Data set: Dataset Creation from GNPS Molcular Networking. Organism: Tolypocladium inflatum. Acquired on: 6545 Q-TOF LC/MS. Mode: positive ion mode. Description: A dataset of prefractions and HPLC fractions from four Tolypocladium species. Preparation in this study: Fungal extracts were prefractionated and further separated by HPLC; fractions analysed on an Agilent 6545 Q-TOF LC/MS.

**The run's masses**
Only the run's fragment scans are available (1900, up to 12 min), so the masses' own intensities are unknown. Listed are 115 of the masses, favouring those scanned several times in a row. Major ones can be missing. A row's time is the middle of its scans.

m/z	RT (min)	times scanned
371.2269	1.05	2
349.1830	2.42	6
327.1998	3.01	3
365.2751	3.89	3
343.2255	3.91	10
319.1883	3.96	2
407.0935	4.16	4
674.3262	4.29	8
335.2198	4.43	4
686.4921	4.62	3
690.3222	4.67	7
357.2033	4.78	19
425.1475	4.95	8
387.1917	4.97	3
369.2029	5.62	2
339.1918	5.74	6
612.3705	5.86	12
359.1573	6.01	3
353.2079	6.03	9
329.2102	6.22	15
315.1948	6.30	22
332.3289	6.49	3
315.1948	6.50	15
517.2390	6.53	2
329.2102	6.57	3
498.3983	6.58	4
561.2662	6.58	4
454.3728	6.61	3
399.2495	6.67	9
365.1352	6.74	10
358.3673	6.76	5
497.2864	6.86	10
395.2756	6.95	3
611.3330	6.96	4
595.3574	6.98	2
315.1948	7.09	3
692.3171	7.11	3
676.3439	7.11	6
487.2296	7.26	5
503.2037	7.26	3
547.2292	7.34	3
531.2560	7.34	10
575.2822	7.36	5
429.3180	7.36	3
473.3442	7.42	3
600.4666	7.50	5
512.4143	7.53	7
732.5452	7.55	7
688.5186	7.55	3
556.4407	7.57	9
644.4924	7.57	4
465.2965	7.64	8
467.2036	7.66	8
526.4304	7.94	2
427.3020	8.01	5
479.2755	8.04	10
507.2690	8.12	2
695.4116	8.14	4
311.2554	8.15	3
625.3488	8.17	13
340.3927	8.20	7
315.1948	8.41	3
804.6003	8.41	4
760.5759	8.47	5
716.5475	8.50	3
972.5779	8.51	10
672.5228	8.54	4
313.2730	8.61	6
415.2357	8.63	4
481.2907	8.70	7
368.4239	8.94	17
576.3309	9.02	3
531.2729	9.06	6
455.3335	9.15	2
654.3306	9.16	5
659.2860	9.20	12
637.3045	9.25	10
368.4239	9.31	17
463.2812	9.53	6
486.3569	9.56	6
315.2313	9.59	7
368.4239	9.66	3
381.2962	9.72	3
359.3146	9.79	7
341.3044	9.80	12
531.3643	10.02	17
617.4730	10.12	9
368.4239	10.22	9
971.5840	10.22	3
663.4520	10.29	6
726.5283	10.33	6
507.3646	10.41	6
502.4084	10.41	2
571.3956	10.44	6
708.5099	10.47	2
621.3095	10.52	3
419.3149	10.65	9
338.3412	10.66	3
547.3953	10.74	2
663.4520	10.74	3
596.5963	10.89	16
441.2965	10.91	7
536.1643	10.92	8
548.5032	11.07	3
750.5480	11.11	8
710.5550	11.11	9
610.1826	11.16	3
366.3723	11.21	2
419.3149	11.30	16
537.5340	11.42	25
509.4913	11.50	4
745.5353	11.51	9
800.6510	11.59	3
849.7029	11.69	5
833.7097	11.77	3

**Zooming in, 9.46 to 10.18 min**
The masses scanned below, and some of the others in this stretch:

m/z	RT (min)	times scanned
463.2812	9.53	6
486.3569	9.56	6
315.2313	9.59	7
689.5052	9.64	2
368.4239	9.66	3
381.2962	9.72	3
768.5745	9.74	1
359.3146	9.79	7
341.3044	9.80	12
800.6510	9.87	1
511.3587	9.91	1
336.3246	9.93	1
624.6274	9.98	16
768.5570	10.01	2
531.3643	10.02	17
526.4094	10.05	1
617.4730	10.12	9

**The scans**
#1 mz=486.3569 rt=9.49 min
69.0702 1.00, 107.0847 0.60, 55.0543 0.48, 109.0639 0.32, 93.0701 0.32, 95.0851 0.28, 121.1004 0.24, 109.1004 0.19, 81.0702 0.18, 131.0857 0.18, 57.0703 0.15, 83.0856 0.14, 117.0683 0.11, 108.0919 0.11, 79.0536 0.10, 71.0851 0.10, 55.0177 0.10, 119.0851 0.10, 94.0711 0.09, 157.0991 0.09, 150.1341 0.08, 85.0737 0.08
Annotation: Ion formula probably C30H48NO4+. (p = 0.67).
Peak assignments: 55.0177: C3H3O+; 55.0543: C4H7+; 57.0703: C4H9+; 69.0702: C5H9+; 71.0851: C5H11+; 79.0536: C6H7+; 81.0702: C6H9+; 83.0856: C6H11+; 93.0701: C7H9+; 95.0851: C7H11+; 107.0847: C8H11+; 109.0639: C7H9O+; 109.1004: C8H13+; 119.0851: C9H11+; 121.1004: C9H13+; 131.0857: C10H11+

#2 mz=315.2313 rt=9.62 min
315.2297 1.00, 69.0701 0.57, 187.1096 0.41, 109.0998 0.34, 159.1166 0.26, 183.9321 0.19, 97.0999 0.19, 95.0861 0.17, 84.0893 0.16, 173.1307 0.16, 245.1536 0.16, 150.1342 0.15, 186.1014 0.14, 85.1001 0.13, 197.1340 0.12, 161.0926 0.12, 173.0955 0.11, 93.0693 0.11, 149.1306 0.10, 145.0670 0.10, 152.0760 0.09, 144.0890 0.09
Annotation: Composition C21H31O2+; not identified further.

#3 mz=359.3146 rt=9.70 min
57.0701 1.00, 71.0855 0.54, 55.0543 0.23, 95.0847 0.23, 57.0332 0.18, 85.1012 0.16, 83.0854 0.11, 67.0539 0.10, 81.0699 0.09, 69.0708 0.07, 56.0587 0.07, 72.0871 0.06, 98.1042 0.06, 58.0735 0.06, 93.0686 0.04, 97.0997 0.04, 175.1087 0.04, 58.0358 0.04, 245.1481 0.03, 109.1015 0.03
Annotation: Lipid MG 18:0 (C21H42O4, [M+H]+), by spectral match. Branching and the place of the chain on the backbone are not determined. Compound class: monoacylglycerol.
Peak assignments: 55.0543: C4H7+; 57.0332: C3H5O+; 57.0701: C4H9+; 67.0539: C5H7+; 69.0708: C5H9+; 71.0855: C5H11+; 81.0699: C6H9+; 83.0854: C6H11+; 85.1012: C6H13+; 95.0847: C7H11+; 109.1015: C8H13+

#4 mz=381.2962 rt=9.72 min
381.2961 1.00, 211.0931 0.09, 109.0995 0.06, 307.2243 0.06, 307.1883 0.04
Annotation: Appears at about the same time as scan 3, and together they fit one molecule, C21H42O4, as [M+H]+ there and [M+Na]+ here. Probably MG 18:0, C21H42O4, as [M+Na]+. Another ion of the same compound would help confirm this. (p = 0.89).
Peak assignments: 211.0931: C9H16NaO4+; 307.2243: C17H32NaO3+ (loss of C4H10O); 381.2961: precursor

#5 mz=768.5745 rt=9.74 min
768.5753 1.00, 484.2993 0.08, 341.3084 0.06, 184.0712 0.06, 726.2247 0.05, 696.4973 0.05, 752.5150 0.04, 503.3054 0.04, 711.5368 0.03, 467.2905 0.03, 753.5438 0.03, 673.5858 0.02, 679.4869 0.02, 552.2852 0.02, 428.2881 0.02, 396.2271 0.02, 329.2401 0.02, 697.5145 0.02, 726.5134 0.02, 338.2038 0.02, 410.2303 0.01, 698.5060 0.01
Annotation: Ion formula probably C40H83NO10P+.

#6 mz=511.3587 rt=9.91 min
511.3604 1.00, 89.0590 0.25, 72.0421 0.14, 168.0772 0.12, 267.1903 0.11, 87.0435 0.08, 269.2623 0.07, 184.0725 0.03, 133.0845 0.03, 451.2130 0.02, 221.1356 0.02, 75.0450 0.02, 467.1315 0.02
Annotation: By mass alone: 89.0590 C4H9O2+, 87.0435 C4H7O2+, 75.0450 C3H7O2+. No formula scored well. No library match.

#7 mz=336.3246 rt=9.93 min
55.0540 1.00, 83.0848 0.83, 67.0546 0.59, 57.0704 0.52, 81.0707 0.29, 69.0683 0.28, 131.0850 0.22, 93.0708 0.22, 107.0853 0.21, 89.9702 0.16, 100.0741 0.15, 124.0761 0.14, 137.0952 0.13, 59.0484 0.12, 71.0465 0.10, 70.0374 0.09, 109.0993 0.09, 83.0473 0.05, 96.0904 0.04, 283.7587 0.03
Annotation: Ion formula probably C22H42NO+. (p = 0.69).
Peak assignments: 55.0540: C4H7+; 57.0704: C4H9+; 59.0484: C3H7O+; 67.0546: C5H7+; 81.0707: C6H9+; 83.0848: C6H11+; 107.0853: C8H11+; 124.0761: C7H10NO+; 131.0850: C10H11+; 137.0952: C9H13O+

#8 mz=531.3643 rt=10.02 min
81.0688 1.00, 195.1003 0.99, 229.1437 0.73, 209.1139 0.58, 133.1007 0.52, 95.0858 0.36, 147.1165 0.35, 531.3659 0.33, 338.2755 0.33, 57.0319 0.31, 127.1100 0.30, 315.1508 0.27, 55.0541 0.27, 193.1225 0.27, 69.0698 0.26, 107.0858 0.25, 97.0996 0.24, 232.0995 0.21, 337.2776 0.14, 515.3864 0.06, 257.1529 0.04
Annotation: Ion formula probably C30H52NaO6+. A better scan would help confirm this. (p = 0.77).
Peak assignments: 55.0541: C4H7+; 69.0698: C5H9+; 81.0688: C6H9+; 95.0858: C7H11+; 107.0858: C8H11+; 133.1007: C10H13+; 147.1165: C11H15+; 193.1225: C12H17O2+; 195.1003: C11H15O3+; 209.1139: C10H18NaO3+; 229.1437: C12H21O4+; 531.3659: precursor

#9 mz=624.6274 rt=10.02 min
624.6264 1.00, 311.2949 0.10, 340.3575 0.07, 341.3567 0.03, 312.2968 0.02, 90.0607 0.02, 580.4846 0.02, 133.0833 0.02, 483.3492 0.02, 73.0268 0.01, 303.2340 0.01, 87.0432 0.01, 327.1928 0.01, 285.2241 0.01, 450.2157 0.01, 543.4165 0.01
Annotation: Ion formula probably C40H82NO3+. (p = 0.77).
Peak assignments: 87.0432: C4H7O2+; 311.2949: C20H39O2+; 340.3575: C22H46NO+; 624.6264: precursor
Possible structures for C40H81NO3 [M+H]+ (probability): 2-[2-hydroxyethyl(octadecyl)amino]ethyl octadecanoate, CCCCCCCCCCCCCCCCCCN(CCO)CCOC(=O)CCCCCCCCCCCCCCCCC: 17%; not listed: 83%

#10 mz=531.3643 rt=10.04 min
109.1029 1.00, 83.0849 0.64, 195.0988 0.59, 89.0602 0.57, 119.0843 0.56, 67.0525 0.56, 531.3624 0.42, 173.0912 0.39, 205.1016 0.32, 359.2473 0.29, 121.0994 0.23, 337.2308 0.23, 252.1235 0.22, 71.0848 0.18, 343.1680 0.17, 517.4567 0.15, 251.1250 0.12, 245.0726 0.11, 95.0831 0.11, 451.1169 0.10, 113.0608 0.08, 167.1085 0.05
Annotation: Ion formula probably C30H52NaO6+. (p = 0.55).
Peak assignments: 71.0848: C5H11+; 83.0849: C6H11+; 195.0988: C9H16NaO3+; 205.1016: C16H13+; 251.1250: C12H20NaO4+; 531.3624: precursor

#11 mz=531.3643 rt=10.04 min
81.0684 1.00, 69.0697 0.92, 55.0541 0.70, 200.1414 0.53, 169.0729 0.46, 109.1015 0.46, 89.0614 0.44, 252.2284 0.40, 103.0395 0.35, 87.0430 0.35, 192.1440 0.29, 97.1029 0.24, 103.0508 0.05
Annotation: Ion formula probably C30H52NaO6+. A better scan would help confirm this. (p = 0.77).
Peak assignments: 55.0541: C4H7+; 69.0697: C5H9+; 87.0430: C4H7O2+; 103.0395: C4H7O3+; 109.1015: C8H13+

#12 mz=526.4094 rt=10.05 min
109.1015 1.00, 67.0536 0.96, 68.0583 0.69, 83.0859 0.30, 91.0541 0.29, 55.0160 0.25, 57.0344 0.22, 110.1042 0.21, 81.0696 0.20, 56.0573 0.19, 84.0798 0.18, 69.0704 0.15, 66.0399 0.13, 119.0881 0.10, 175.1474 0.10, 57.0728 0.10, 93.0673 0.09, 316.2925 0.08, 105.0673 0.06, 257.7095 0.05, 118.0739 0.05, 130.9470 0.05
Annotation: Ion formula probably C30H56NO6+. (p = 0.57).
Peak assignments: 57.0344: C3H5O+; 67.0536: C5H7+; 69.0704: C5H9+; 81.0696: C6H9+; 83.0859: C6H11+; 84.0798: C5H10N+; 91.0541: C7H7+; 109.1015: C8H13+; 175.1474: C13H19+

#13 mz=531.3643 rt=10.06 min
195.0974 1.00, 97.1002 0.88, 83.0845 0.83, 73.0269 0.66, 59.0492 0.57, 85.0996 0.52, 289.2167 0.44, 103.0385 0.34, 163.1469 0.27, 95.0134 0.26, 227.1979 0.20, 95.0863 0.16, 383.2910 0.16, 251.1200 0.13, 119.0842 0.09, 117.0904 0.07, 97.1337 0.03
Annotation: Ion formula probably C30H52NaO6+. A better scan would help confirm this. (p = 0.77).
Peak assignments: 59.0492: C3H7O+; 83.0845: C6H11+; 95.0134: C5H3O2+; 95.0863: C7H11+; 97.1002: C7H13+; 103.0385: C4H7O3+; 117.0904: C6H13O2+; 289.2167: C19H29O2+; 383.2910: C24H40NaO2+

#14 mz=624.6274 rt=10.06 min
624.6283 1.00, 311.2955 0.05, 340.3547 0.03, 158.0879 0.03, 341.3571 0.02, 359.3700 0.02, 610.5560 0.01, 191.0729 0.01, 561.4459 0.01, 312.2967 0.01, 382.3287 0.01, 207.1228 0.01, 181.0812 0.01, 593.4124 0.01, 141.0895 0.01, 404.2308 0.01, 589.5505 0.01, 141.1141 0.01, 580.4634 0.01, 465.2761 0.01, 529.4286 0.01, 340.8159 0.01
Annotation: Composition C40H82NO3+; not identified further. A better scan would help confirm this.

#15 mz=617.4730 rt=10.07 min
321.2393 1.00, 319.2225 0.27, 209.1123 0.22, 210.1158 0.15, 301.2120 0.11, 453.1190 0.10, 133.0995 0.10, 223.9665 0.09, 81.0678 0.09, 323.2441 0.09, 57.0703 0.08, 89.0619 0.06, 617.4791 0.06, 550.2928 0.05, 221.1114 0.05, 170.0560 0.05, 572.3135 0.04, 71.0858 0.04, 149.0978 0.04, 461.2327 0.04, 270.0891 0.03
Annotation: Ion formula probably C36H66NaO6+. (p = 0.54).
Peak assignments: 57.0703: C4H9+; 301.2120: C18H30NaO2+; 319.2225: C18H32NaO3+; 321.2393: C18H34NaO3+; 617.4791: precursor

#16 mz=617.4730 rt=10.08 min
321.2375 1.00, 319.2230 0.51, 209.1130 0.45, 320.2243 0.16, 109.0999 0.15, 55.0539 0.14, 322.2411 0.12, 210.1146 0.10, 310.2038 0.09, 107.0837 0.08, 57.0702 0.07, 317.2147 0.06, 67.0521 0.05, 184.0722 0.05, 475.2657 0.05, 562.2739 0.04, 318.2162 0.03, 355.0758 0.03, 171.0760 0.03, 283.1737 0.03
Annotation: By mass alone: 57.0702 C4H9+, 55.0539 C4H7+. No formula scored well. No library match.

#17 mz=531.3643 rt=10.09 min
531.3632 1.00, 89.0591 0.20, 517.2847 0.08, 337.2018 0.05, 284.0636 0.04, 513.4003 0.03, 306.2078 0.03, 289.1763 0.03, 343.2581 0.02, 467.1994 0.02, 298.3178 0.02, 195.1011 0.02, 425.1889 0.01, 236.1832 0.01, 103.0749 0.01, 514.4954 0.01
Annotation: Ion formula probably C30H52NaO6+. A better scan would help confirm this. (p = 0.77).
Peak assignments: 195.1011: C11H15O3+; 289.1763: C16H26NaO3+; 337.2018: C19H29O5+; 343.2581: C21H36NaO2+; 531.3632: precursor

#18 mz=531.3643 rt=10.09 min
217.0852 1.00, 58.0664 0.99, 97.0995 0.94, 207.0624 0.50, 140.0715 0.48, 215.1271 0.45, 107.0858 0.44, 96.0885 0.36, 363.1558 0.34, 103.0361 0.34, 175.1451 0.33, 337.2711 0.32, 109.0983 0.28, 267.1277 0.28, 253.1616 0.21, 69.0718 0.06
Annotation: Ion formula probably C30H52NaO6+. A better scan would help confirm this.

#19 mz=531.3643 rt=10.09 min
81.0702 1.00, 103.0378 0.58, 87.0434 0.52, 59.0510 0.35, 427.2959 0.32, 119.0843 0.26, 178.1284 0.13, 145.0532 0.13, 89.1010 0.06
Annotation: Ion formula probably C30H52NaO6+. A better scan would help confirm this. (p = 0.77).
Peak assignments: 81.0702: C6H9+; 87.0434: C4H7O2+

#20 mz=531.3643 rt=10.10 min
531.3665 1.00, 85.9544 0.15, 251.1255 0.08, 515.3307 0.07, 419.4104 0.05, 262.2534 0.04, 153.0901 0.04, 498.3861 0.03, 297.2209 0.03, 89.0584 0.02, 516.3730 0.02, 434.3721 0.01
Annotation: Ion formula probably C30H52NaO6+. A better scan would help confirm this.

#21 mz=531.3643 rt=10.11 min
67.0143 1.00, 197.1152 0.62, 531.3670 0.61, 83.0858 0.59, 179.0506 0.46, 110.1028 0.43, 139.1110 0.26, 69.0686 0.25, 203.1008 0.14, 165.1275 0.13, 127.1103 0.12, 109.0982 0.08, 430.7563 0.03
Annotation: Ion formula probably C30H52NaO6+. A better scan would help confirm this.

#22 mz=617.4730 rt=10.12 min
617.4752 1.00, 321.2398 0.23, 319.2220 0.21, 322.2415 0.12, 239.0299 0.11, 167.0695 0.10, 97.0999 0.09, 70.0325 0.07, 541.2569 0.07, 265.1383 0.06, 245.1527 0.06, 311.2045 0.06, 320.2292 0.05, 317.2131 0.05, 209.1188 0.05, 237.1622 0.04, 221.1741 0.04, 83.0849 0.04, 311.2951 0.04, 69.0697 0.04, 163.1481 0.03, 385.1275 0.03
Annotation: By mass alone: 163.1481 C12H19+, 83.0849 C6H11+, 69.0697 C5H9+. No formula scored well. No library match.

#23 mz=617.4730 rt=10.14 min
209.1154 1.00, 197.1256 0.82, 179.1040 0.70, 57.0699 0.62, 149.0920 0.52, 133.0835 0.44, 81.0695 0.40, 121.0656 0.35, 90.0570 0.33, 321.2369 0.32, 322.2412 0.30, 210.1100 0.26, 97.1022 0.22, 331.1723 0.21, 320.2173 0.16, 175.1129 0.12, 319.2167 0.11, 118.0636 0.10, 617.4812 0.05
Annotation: By mass alone: 121.0656 C8H9O+, 81.0695 C6H9+, 57.0699 C4H9+. No formula scored well. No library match.

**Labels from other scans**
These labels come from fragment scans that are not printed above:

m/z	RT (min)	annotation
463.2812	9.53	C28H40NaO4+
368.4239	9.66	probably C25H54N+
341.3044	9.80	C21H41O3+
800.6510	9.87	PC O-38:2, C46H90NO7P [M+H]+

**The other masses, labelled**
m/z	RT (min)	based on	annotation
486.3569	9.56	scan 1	tentatively C30H48NO4+
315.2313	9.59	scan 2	probably C21H31O2+
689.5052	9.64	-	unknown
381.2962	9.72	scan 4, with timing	probably [M+Na]+ of the molecule that gives 359.3146 (putatively MG 18:0)
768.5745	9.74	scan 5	tentatively C40H83NO10P+
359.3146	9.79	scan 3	putatively MG 18:0, C21H42O4 [M+H]+
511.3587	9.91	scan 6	unknown
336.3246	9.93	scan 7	tentatively C22H42NO+
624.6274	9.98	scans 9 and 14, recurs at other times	tentatively C40H82NO3+ (perhaps background, or a peak's tail)
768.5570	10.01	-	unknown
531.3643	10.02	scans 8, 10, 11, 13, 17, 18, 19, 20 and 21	tentatively C30H52NaO6+
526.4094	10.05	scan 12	tentatively C30H56NO6+
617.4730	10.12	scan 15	tentatively C36H66NaO6+

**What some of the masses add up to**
- At 9.79 min, 2 masses probably come from one molecule, putatively MG 18:0 (C21H42O4): 359.3146 [M+H]+ and 381.2962 [M+Na]+.